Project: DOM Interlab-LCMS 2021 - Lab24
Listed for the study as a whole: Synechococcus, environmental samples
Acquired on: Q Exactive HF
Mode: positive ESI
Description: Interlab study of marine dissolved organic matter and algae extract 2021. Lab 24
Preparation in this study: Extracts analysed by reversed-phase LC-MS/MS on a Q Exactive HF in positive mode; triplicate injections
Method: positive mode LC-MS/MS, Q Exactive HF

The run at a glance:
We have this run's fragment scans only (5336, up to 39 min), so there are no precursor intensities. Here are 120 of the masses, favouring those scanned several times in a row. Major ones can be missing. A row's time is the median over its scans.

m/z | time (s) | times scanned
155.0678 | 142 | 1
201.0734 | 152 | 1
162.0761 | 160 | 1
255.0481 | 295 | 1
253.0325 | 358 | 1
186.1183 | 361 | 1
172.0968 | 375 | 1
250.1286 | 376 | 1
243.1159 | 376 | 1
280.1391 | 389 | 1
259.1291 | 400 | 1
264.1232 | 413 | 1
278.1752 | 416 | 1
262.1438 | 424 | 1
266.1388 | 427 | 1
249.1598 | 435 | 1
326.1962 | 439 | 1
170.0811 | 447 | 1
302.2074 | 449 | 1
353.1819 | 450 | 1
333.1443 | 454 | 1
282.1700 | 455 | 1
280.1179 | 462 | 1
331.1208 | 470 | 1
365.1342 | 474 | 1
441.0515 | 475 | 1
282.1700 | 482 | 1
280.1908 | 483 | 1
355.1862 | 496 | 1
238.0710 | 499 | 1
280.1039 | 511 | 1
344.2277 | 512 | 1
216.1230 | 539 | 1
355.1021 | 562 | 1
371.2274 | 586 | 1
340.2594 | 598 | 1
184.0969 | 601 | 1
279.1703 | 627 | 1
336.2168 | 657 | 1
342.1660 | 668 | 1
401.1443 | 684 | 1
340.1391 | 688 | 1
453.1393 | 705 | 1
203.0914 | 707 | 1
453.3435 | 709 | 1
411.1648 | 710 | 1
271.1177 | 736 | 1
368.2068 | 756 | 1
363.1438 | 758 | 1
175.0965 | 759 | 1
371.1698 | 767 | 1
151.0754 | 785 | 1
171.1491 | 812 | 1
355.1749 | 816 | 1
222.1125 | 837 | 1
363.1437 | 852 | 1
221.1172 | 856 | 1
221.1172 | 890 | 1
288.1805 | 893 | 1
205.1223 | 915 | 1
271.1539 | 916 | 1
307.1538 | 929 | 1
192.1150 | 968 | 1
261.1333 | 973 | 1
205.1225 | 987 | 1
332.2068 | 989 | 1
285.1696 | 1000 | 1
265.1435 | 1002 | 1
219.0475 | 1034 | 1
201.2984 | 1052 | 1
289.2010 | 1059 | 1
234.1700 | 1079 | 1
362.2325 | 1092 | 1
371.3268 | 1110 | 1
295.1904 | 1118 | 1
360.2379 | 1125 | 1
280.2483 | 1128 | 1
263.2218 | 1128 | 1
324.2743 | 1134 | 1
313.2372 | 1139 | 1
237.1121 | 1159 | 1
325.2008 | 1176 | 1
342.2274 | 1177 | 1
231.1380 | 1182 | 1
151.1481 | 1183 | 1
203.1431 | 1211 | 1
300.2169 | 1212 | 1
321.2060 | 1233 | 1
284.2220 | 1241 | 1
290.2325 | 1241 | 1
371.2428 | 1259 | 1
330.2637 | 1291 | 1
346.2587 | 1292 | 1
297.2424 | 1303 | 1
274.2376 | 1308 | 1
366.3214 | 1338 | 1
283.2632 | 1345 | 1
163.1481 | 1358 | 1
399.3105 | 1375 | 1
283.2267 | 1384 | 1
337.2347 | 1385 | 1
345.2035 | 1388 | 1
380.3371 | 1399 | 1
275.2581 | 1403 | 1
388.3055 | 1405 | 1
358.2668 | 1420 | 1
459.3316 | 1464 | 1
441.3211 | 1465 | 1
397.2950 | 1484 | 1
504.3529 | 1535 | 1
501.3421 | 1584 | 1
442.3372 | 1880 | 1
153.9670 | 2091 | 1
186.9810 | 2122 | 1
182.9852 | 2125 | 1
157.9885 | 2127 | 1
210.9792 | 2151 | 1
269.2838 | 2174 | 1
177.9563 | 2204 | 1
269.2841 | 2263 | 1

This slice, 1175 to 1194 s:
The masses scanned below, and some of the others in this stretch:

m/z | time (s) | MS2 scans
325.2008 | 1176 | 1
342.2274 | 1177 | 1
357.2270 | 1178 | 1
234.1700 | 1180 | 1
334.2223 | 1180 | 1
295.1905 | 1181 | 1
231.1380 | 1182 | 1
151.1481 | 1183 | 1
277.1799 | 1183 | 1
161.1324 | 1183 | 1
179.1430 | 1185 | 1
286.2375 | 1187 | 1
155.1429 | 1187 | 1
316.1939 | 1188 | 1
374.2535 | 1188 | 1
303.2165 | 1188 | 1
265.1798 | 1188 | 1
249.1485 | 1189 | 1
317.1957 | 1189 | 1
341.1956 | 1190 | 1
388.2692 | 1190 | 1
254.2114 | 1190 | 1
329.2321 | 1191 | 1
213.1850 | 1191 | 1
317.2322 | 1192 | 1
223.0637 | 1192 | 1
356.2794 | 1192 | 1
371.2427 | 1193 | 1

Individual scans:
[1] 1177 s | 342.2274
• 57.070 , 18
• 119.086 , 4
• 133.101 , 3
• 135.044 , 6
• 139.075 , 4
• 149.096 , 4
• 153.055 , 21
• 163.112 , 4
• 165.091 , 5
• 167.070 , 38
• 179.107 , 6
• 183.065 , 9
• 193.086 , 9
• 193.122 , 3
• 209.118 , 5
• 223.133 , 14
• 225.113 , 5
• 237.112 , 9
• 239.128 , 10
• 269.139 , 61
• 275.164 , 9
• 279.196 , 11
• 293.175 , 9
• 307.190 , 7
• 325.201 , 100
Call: Likely formula C18H28O5 ([M+NH4]+, ion C18H32NO5+). Estimated probability 0.95.
Fragment ions:
- 325.201 = C18H29O5+ (loss of NH3)
- 307.190 = C18H27O4+ (loss of H2O + NH3)
- 293.175 = C17H25O4+
- 279.196 = C17H27O3+ (loss of CH5NO2)
- 275.164 = C17H23O3+
- 269.139 = C14H21O5+ (loss of C4H11N)
- 239.128 = C13H19O4+
- 225.113 = C12H17O4+
- 223.133 = C13H19O3+
- 209.118 = C12H17O3+
- 183.065 = C9H11O4+
- 179.107 = C11H15O2+
- 167.070 = C9H11O3+
- 165.091 = C10H13O2+
- 163.112 = C11H15O+
- 153.055 = C8H9O3+
- 139.075 = C8H11O2+
- 135.044 = C8H7O2+
- 57.070 = C4H9+

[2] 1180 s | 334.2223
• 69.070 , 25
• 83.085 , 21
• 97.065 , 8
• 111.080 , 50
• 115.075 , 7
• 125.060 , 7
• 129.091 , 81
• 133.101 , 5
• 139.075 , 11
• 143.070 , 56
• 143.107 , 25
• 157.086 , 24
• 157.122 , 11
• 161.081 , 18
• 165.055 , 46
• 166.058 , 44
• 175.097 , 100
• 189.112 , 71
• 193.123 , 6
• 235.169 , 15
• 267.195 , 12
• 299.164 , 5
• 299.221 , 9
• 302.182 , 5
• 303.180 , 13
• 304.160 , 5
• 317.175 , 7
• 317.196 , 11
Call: Likely formula C16H28O6 ([M+NH4]+, ion C16H32NO6+). Estimated probability 0.96.
Fragment ions:
- 317.196 = C16H29O6+ (loss of NH3)
- 303.180 = C15H27O6+ (loss of CH5N)
- 235.169 = C15H23O2+
- 189.112 = C9H17O4+
- 175.097 = C8H15O4+
- 165.055 = C9H9O3+
- 161.081 = C7H13O4+
- 157.122 = C9H17O2+
- 157.086 = C8H13O3+
- 143.107 = C8H15O2+
- 143.070 = C7H11O3+
- 139.075 = C8H11O2+
- 133.101 = C10H13+
- 129.091 = C7H13O2+
- 125.060 = C7H9O2+
- 115.075 = C6H11O2+
- 111.080 = C7H11O+
- 97.065 = C6H9O+
- 83.085 = C6H11+
- 69.070 = C5H9+

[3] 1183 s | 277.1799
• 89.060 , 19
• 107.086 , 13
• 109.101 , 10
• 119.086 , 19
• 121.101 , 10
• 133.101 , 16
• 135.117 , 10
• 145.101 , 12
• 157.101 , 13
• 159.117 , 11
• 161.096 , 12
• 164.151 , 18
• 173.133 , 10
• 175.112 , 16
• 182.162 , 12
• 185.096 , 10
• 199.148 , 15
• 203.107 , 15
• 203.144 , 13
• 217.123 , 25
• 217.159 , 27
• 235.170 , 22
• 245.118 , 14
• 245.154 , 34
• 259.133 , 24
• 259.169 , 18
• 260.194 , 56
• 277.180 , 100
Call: Composition C17H25O3+; not identified further. Estimated probability 1.00.
Fragment ions:
- 277.180 = C17H25O3+ (precursor)
- 259.169 = C17H23O2+ (loss of H2O)
- 245.154 = C16H21O2+ (loss of CH4O)
- 235.170 = C15H23O2+ (loss of C2H2O)
- 217.159 = C15H21O+ (loss of C2H4O2)
- 217.123 = C14H17O2+ (loss of C3H8O)
- 203.144 = C14H19O+ (loss of C3H6O2)
- 203.107 = C13H15O2+ (loss of C4H10O)
- 199.148 = C15H19+ (loss of C2H6O3)
- 175.112 = C12H15O+
- 173.133 = C13H17+
- 161.096 = C11H13O+
- 159.117 = C12H15+
- 157.101 = C12H13+
- 145.101 = C11H13+
- 135.117 = C10H15+
- 133.101 = C10H13+
- 121.101 = C9H13+
- 119.086 = C9H11+
- 109.101 = C8H13+
- 107.086 = C8H11+

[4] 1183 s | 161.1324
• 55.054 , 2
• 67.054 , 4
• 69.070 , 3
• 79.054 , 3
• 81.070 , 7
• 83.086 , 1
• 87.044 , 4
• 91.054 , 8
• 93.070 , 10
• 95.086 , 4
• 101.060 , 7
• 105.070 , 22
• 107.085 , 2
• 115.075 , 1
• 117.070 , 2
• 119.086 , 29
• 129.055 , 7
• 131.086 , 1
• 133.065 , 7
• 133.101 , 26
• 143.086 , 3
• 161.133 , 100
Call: Composition C12H17+; not identified further. Estimated probability 0.99.
Fragment ions:
- 161.133 = C12H17+ (precursor)
- 133.101 = C10H13+ (loss of C2H4)
- 119.086 = C9H11+ (loss of C3H6)
- 117.070 = C9H9+ (loss of C3H8)
- 107.085 = C8H11+ (loss of C4H6)
- 105.070 = C8H9+ (loss of C4H8)
- 95.086 = C7H11+ (loss of C5H6)
- 93.070 = C7H9+ (loss of C5H8)
- 91.054 = C7H7+ (loss of C5H10)
- 81.070 = C6H9+ (loss of C6H8)
- 79.054 = C6H7+ (loss of C6H10)
- 69.070 = C5H9+ (loss of C7H8)
- 67.054 = C5H7+ (loss of C7H10)
- 55.054 = C4H7+

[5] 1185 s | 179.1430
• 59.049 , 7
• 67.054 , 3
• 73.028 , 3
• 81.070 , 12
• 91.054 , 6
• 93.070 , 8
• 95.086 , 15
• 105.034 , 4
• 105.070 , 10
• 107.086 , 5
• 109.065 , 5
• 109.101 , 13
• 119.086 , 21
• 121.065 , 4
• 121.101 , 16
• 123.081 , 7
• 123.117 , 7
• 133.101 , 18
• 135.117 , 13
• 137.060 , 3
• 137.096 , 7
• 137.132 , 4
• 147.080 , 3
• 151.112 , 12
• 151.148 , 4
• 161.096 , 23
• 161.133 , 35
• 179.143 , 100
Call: Composition C12H19O+; not identified further. Estimated probability 1.00.
Fragment ions:
- 179.143 = C12H19O+ (precursor)
- 161.133 = C12H17+ (loss of H2O)
- 151.148 = C11H19+ (loss of CO)
- 151.112 = C10H15O+ (loss of C2H4)
- 137.132 = C10H17+ (loss of C2H2O)
- 137.096 = C9H13O+ (loss of C3H6)
- 135.117 = C10H15+ (loss of C2H4O)
- 133.101 = C10H13+ (loss of C2H6O)
- 123.117 = C9H15+ (loss of C3H4O)
- 123.081 = C8H11O+ (loss of C4H8)
- 121.101 = C9H13+ (loss of C3H6O)
- 121.065 = C8H9O+ (loss of C4H10)
- 119.086 = C9H11+ (loss of C3H8O)
- 109.101 = C8H13+ (loss of C4H6O)
- 109.065 = C7H9O+ (loss of C5H10)
- 107.086 = C8H11+ (loss of C4H8O)
- 105.070 = C8H9+ (loss of C4H10O)
- 95.086 = C7H11+ (loss of C5H8O)
- 93.070 = C7H9+ (loss of C5H10O)
- 91.054 = C7H7+ (loss of C5H12O)
- 81.070 = C6H9+ (loss of C6H10O)
- 67.054 = C5H7+
- 59.049 = C3H7O+

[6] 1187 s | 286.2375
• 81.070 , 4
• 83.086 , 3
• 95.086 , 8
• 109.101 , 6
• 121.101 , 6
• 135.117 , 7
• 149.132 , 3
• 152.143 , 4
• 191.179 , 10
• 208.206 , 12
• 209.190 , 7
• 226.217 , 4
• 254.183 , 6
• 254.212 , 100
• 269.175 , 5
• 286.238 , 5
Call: Likely formula C16H31NO3 ([M+H]+, ion C16H32NO3+). Estimated probability 0.98.
Fragment ions:
- 286.238 = C16H32NO3+ (precursor)
- 254.212 = C15H28NO2+ (loss of CH4O)
- 226.217 = C14H28NO+ (loss of C2H4O2)
- 209.190 = C14H25O+ (loss of C2H7NO2)
- 208.206 = C14H26N+ (loss of C2H6O3)
- 191.179 = C14H23+
- 152.143 = C10H18N+
- 135.117 = C10H15+
- 121.101 = C9H13+
- 109.101 = C8H13+
- 95.086 = C7H11+

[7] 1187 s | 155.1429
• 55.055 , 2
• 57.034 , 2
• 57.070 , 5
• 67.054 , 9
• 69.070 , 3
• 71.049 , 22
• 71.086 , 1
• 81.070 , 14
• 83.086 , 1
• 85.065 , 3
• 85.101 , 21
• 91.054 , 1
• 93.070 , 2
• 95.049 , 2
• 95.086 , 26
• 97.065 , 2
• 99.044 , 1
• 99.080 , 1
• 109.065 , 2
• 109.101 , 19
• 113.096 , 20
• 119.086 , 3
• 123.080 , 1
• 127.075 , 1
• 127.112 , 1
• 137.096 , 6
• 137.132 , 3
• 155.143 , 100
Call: Composition C10H19O+; not identified further. Estimated probability 1.00.
Fragment ions:
- 155.143 = C10H19O+ (precursor)
- 137.132 = C10H17+ (loss of H2O)
- 127.112 = C8H15O+ (loss of C2H4)
- 113.096 = C7H13O+ (loss of C3H6)
- 109.101 = C8H13+ (loss of C2H6O)
- 99.080 = C6H11O+ (loss of C4H8)
- 97.065 = C6H9O+ (loss of C4H10)
- 95.086 = C7H11+ (loss of C3H8O)
- 93.070 = C7H9+
- 85.101 = C6H13+ (loss of C4H6O)
- 85.065 = C5H9O+ (loss of C5H10)
- 83.086 = C6H11+ (loss of C4H8O)
- 81.070 = C6H9+ (loss of C4H10O)
- 71.049 = C4H7O+ (loss of C6H12)
- 69.070 = C5H9+ (loss of C5H10O)
- 67.054 = C5H7+ (loss of C5H12O)
- 57.070 = C4H9+ (loss of C6H10O)
- 57.034 = C3H5O+ (loss of C7H14)
- 55.055 = C4H7+

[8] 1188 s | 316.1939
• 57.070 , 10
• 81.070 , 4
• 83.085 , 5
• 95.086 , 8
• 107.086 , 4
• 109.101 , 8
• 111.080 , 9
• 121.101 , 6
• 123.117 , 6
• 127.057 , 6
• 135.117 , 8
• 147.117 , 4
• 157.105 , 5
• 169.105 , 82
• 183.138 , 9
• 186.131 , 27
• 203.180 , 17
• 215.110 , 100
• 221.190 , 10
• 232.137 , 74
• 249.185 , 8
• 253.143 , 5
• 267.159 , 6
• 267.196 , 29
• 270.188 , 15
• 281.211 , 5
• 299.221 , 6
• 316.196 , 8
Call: Likely formula C16H29NO3S ([M+H]+, ion C16H30NO3S+). Estimated probability 0.84.
Fragment ions:
- 316.196 = C16H30NO3S+ (precursor)
- 270.188 = C15H28NOS+ (loss of CH2O2)
- 267.196 = C16H27O3+ (loss of H3NS)
- 249.185 = C16H25O2+
- 232.137 = C11H22NO2S+ (loss of C5H8O)
- 221.190 = C15H25O+ (loss of CH5NO2S)
- 215.110 = C11H19O2S+
- 203.180 = C15H23+
- 186.131 = C10H20NS+
- 183.138 = C11H19O2+
- 169.105 = C10H17S+
- 157.105 = C9H17S+
- 147.117 = C11H15+
- 135.117 = C10H15+
- 127.057 = C7H11S+
- 123.117 = C9H15+
- 121.101 = C9H13+
- 111.080 = C7H11O+
- 109.101 = C8H13+
- 107.086 = C8H11+
- 95.086 = C7H11+
- 83.085 = C6H11+
- 81.070 = C6H9+
- 57.070 = C4H9+

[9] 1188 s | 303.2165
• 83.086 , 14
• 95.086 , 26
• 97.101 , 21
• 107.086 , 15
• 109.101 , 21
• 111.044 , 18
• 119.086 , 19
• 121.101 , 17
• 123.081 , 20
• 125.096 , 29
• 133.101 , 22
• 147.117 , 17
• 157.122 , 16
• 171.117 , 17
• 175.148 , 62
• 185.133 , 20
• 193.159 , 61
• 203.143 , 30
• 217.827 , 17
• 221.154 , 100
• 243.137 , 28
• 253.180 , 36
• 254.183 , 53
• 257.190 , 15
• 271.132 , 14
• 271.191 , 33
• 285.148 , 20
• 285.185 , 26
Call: Likely formula C16H30O5 ([M+H]+, ion C16H31O5+). Estimated probability 0.98.
Fragment ions:
- 271.191 = C15H27O4+ (loss of CH4O)
- 253.180 = C15H25O3+
- 221.154 = C14H21O2+
- 203.143 = C14H19O+
- 193.159 = C13H21O+
- 185.133 = C14H17+
- 175.148 = C13H19+
- 171.117 = C13H15+
- 157.122 = C9H17O2+
- 147.117 = C11H15+
- 133.101 = C10H13+
- 125.096 = C8H13O+
- 123.081 = C8H11O+
- 121.101 = C9H13+
- 119.086 = C9H11+
- 111.044 = C6H7O2+
- 109.101 = C8H13+
- 107.086 = C8H11+
- 97.101 = C7H13+
- 95.086 = C7H11+
- 83.086 = C6H11+

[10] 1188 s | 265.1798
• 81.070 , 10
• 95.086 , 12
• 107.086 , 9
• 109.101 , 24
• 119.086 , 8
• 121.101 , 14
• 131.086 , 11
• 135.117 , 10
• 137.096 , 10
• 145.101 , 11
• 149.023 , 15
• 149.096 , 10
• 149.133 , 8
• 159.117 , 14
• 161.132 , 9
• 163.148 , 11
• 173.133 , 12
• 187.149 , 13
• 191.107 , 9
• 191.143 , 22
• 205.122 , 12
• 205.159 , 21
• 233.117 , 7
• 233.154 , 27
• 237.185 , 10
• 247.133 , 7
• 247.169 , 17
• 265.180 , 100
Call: Composition C16H25O3+; not identified further. Estimated probability 0.95.
Fragment ions:
- 265.180 = C16H25O3+ (precursor)
- 247.169 = C16H23O2+ (loss of H2O)
- 237.185 = C15H25O2+ (loss of CO)
- 233.154 = C15H21O2+ (loss of CH4O)
- 205.159 = C14H21O+ (loss of C2H4O2)
- 205.122 = C13H17O2+ (loss of C3H8O)
- 191.143 = C13H19O+ (loss of C3H6O2)
- 191.107 = C12H15O2+ (loss of C4H10O)
- 187.149 = C14H19+ (loss of C2H6O3)
- 173.133 = C13H17+ (loss of C3H8O3)
- 163.148 = C12H19+
- 161.132 = C12H17+
- 159.117 = C12H15+
- 149.133 = C11H17+
- 149.096 = C10H13O+
- 145.101 = C11H13+
- 137.096 = C9H13O+
- 135.117 = C10H15+
- 131.086 = C10H11+
- 121.101 = C9H13+
- 119.086 = C9H11+
- 109.101 = C8H13+
- 107.086 = C8H11+
- 95.086 = C7H11+
- 81.070 = C6H9+

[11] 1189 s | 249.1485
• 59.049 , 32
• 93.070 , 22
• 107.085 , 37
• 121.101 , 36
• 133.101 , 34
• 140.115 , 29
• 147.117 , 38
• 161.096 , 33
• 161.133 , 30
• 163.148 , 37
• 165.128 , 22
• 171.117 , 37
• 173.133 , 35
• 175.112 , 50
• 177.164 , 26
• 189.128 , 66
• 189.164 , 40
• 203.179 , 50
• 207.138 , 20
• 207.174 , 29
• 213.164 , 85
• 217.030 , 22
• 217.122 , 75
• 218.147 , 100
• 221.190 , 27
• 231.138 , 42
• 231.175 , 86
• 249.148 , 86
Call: Likely formula C15H20O3 ([M+H]+, ion C15H21O3+). Estimated probability 0.94.
Fragment ions:
- 249.148 = C15H21O3+ (precursor)
- 231.138 = C15H19O2+ (loss of H2O)
- 217.122 = C14H17O2+ (loss of CH4O)
- 207.138 = C13H19O2+ (loss of C2H2O)
- 189.128 = C13H17O+ (loss of C2H4O2)
- 177.164 = C13H21+ (loss of C2O3)
- 175.112 = C12H15O+ (loss of C3H6O2)
- 173.133 = C13H17+ (loss of C2H4O3)
- 171.117 = C13H15+ (loss of C2H6O3)
- 165.128 = C11H17O+ (loss of C4H4O2)
- 163.148 = C12H19+ (loss of C3H2O3)
- 161.133 = C12H17+ (loss of C3H4O3)
- 161.096 = C11H13O+ (loss of C4H8O2)
- 147.117 = C11H15+
- 133.101 = C10H13+
- 121.101 = C9H13+
- 107.085 = C8H11+
- 93.070 = C7H9+
- 59.049 = C3H7O+

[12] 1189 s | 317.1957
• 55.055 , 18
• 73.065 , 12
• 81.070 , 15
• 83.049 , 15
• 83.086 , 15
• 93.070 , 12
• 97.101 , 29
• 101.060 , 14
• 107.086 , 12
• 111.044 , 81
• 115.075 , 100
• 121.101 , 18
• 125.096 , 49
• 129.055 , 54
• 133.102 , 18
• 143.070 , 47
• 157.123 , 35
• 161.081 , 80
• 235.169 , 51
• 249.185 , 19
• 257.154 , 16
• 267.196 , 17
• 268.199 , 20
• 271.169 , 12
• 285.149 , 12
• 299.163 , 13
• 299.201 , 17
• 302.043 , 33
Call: Likely formula C16H28O6 ([M+H]+, ion C16H29O6+). Estimated probability 0.97. Likely class: Fatty Acyls.
Fragment ions:
- 235.169 = C15H23O2+
- 161.081 = C7H13O4+
- 157.123 = C9H17O2+
- 143.070 = C7H11O3+
- 133.102 = C10H13+
- 129.055 = C6H9O3+
- 125.096 = C8H13O+
- 121.101 = C9H13+
- 115.075 = C6H11O2+
- 111.044 = C6H7O2+
- 107.086 = C8H11+
- 101.060 = C5H9O2+
- 97.101 = C7H13+
- 93.070 = C7H9+
- 83.086 = C6H11+
- 83.049 = C5H7O+
- 81.070 = C6H9+
- 73.065 = C4H9O+
- 55.055 = C4H7+

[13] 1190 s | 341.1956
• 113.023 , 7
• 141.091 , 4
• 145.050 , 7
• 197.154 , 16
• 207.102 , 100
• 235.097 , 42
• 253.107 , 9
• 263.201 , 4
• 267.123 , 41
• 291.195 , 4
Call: Likely formula C18H28O6 ([M+H]+, ion C18H29O6+). Estimated probability 0.88.
Fragment ions:
- 267.123 = C14H19O5+ (loss of C4H10O)
- 253.107 = C13H17O5+ (loss of C5H12O)
- 207.102 = C12H15O3+
- 197.154 = C12H21O2+
- 145.050 = C6H9O4+
- 141.091 = C8H13O2+
- 113.023 = C5H5O3+

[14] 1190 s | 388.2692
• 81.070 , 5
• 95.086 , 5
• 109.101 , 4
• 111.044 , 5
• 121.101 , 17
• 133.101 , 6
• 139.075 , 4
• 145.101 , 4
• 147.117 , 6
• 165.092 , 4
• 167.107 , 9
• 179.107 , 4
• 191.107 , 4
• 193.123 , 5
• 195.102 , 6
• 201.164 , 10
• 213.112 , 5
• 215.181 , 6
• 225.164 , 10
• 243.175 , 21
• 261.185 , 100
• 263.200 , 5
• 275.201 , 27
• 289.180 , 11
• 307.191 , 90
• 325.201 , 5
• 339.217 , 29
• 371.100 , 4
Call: Likely formula C20H34O6 ([M+NH4]+, ion C20H38NO6+). Estimated probability 0.97.
Fragment ions:
- 339.217 = C19H31O5+
- 325.201 = C18H29O5+
- 307.191 = C18H27O4+
- 289.180 = C18H25O3+
- 275.201 = C18H27O2+
- 263.200 = C17H27O2+
- 261.185 = C17H25O2+
- 243.175 = C17H23O+
- 225.164 = C17H21+
- 213.112 = C11H17O4+
- 201.164 = C15H21+
- 195.102 = C11H15O3+
- 193.123 = C12H17O2+
- 179.107 = C11H15O2+
- 167.107 = C10H15O2+
- 147.117 = C11H15+
- 145.101 = C11H13+
- 139.075 = C8H11O2+
- 133.101 = C10H13+
- 121.101 = C9H13+
- 111.044 = C6H7O2+
- 109.101 = C8H13+
- 95.086 = C7H11+
- 81.070 = C6H9+

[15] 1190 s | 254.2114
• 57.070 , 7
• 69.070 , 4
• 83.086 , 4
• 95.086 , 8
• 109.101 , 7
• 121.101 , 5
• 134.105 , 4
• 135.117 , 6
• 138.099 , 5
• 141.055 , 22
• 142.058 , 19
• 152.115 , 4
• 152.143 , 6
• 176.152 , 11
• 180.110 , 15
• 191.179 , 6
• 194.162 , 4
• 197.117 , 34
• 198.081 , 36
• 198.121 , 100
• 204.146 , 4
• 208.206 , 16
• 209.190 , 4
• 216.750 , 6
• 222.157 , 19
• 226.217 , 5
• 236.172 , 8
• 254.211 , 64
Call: Composition C15H28NO2+; not identified further. This ion alone may not settle the call. Some main peaks are unassigned, so the spectrum may be mixed.

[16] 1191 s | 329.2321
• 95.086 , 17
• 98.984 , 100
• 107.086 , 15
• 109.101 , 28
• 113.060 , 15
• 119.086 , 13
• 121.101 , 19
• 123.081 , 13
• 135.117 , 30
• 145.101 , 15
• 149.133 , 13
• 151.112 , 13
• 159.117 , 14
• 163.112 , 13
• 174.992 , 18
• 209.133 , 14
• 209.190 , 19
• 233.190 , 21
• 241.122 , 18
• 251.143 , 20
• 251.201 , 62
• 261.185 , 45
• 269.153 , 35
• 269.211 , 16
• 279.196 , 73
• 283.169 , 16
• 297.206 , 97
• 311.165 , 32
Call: Likely formula C18H32O5 ([M+H]+, ion C18H33O5+). Estimated probability 0.70.
Fragment ions:
- 297.206 = C17H29O4+ (loss of CH4O)
- 279.196 = C17H27O3+
- 269.211 = C16H29O3+ (loss of C2H4O2)
- 261.185 = C17H25O2+
- 251.201 = C16H27O2+ (loss of C2H6O3)
- 233.190 = C16H25O+
- 209.190 = C14H25O+
- 163.112 = C11H15O+
- 159.117 = C12H15+
- 151.112 = C10H15O+
- 149.133 = C11H17+
- 145.101 = C11H13+
- 135.117 = C10H15+
- 123.081 = C8H11O+
- 121.101 = C9H13+
- 119.086 = C9H11+
- 113.060 = C6H9O2+
- 109.101 = C8H13+
- 107.086 = C8H11+
- 95.086 = C7H11+

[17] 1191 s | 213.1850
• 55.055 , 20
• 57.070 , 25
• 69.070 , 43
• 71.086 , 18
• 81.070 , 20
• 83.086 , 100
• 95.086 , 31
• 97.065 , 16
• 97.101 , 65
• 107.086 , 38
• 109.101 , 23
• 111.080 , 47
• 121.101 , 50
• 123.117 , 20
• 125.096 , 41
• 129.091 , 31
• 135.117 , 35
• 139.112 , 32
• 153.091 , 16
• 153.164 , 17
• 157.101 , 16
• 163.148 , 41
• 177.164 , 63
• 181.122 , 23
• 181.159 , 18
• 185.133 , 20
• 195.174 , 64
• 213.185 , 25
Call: Composition C13H25O2+; not identified further. Estimated probability 1.00.
Fragment ions:
- 213.185 = C13H25O2+ (precursor)
- 195.174 = C13H23O+ (loss of H2O)
- 181.159 = C12H21O+ (loss of CH4O)
- 177.164 = C13H21+ (loss of 2 H2O)
- 163.148 = C12H19+
- 153.164 = C11H21+ (loss of C2H4O2)
- 139.112 = C9H15O+ (loss of C4H10O)
- 135.117 = C10H15+
- 129.091 = C7H13O2+ (loss of C6H12)
- 125.096 = C8H13O+ (loss of C5H12O)
- 123.117 = C9H15+ (loss of C4H10O2)
- 111.080 = C7H11O+
- 109.101 = C8H13+
- 107.086 = C8H11+
- 97.101 = C7H13+
- 97.065 = C6H9O+
- 95.086 = C7H11+
- 83.086 = C6H11+
- 81.070 = C6H9+
- 71.086 = C5H11+
- 69.070 = C5H9+
- 57.070 = C4H9+
- 55.055 = C4H7+

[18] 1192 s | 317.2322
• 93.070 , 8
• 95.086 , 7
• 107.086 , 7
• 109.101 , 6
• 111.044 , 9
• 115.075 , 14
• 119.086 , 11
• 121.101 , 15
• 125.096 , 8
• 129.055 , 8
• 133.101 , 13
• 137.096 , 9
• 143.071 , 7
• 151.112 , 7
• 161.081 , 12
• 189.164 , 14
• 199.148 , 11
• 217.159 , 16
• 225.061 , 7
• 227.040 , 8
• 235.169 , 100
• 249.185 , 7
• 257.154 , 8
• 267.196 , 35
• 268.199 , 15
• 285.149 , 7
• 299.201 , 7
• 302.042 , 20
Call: Likely formula C17H32O5 ([M+H]+, ion C17H33O5+). Estimated probability 0.98.
Fragment ions:
- 267.196 = C16H27O3+
- 249.185 = C16H25O2+
- 235.169 = C15H23O2+
- 217.159 = C15H21O+
- 199.148 = C15H19+
- 189.164 = C14H21+
- 161.081 = C7H13O4+
- 151.112 = C10H15O+
- 143.071 = C7H11O3+
- 137.096 = C9H13O+
- 133.101 = C10H13+
- 129.055 = C6H9O3+
- 125.096 = C8H13O+
- 121.101 = C9H13+
- 119.086 = C9H11+
- 115.075 = C6H11O2+
- 111.044 = C6H7O2+
- 109.101 = C8H13+
- 107.086 = C8H11+
- 95.086 = C7H11+
- 93.070 = C7H9+

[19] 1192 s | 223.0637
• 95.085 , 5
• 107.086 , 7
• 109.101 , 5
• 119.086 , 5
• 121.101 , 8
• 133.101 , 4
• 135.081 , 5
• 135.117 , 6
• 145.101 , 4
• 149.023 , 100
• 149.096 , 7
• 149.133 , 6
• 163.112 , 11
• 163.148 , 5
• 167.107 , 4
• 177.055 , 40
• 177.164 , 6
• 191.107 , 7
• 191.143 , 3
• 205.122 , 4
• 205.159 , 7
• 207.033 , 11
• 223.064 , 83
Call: Fragments with one fitting formula: 107.086 C8H11+. No formula scored well. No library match.

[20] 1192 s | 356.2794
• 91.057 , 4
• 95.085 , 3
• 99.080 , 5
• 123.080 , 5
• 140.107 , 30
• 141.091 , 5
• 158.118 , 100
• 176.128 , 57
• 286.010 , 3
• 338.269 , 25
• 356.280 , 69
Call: Composition C20H38NO4+; not identified further. Estimated probability 1.00.
Fragment ions:
- 356.280 = C20H38NO4+ (precursor)
- 338.269 = C20H36NO3+ (loss of H2O)
- 176.128 = C8H18NO3+
- 158.118 = C8H16NO2+
- 141.091 = C8H13O2+
- 140.107 = C8H14NO+
- 123.080 = C8H11O+
- 99.080 = C6H11O+

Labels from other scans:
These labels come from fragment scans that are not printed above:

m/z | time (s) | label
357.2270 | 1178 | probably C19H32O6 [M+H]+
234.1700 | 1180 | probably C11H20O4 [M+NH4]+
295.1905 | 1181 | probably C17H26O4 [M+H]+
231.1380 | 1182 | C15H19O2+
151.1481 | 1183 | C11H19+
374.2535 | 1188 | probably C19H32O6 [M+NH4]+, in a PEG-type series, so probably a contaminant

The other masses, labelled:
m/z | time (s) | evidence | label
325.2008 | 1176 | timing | probably [M+H]+ of the molecule that gives 342.2274 (C18H28O5)
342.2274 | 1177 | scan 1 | probably C18H28O5 [M+NH4]+
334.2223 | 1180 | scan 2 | probably C16H28O6 [M+NH4]+
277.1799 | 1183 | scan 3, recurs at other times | C17H25O3+ (perhaps background, or a peak's tail)
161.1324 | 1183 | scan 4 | C12H17+
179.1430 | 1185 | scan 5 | C12H19O+
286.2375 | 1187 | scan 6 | probably C16H31NO3 [M+H]+
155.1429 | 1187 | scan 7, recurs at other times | C10H19O+ (perhaps background, or a peak's tail)
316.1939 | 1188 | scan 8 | probably C16H29NO3S [M+H]+
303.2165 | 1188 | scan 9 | probably C16H30O5 [M+H]+
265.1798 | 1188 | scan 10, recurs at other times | C16H25O3+ (perhaps background, or a peak's tail)
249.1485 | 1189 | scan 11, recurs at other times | probably C15H20O3 [M+H]+ (perhaps background, or a peak's tail)
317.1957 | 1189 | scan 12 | probably C16H28O6 [M+H]+
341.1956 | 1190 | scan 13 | probably C18H28O6 [M+H]+
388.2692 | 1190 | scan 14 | probably C20H34O6 [M+NH4]+, in a PEG-type series, so probably a contaminant
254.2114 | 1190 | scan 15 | probably C15H28NO2+ (the spectrum may be mixed)
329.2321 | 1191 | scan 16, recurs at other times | probably C18H32O5 [M+H]+ (perhaps background, or a peak's tail)
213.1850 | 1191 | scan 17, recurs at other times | C13H25O2+ (perhaps background, or a peak's tail)
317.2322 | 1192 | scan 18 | probably C17H32O5 [M+H]+
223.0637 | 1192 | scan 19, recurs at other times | not assigned (perhaps background, or a peak's tail)
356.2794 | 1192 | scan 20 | C20H38NO4+
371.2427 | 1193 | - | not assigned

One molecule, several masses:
- At 1177 s, 2 masses probably come from one molecule, C18H28O5: 342.2274 [M+NH4]+ and 325.2008 [M+H]+.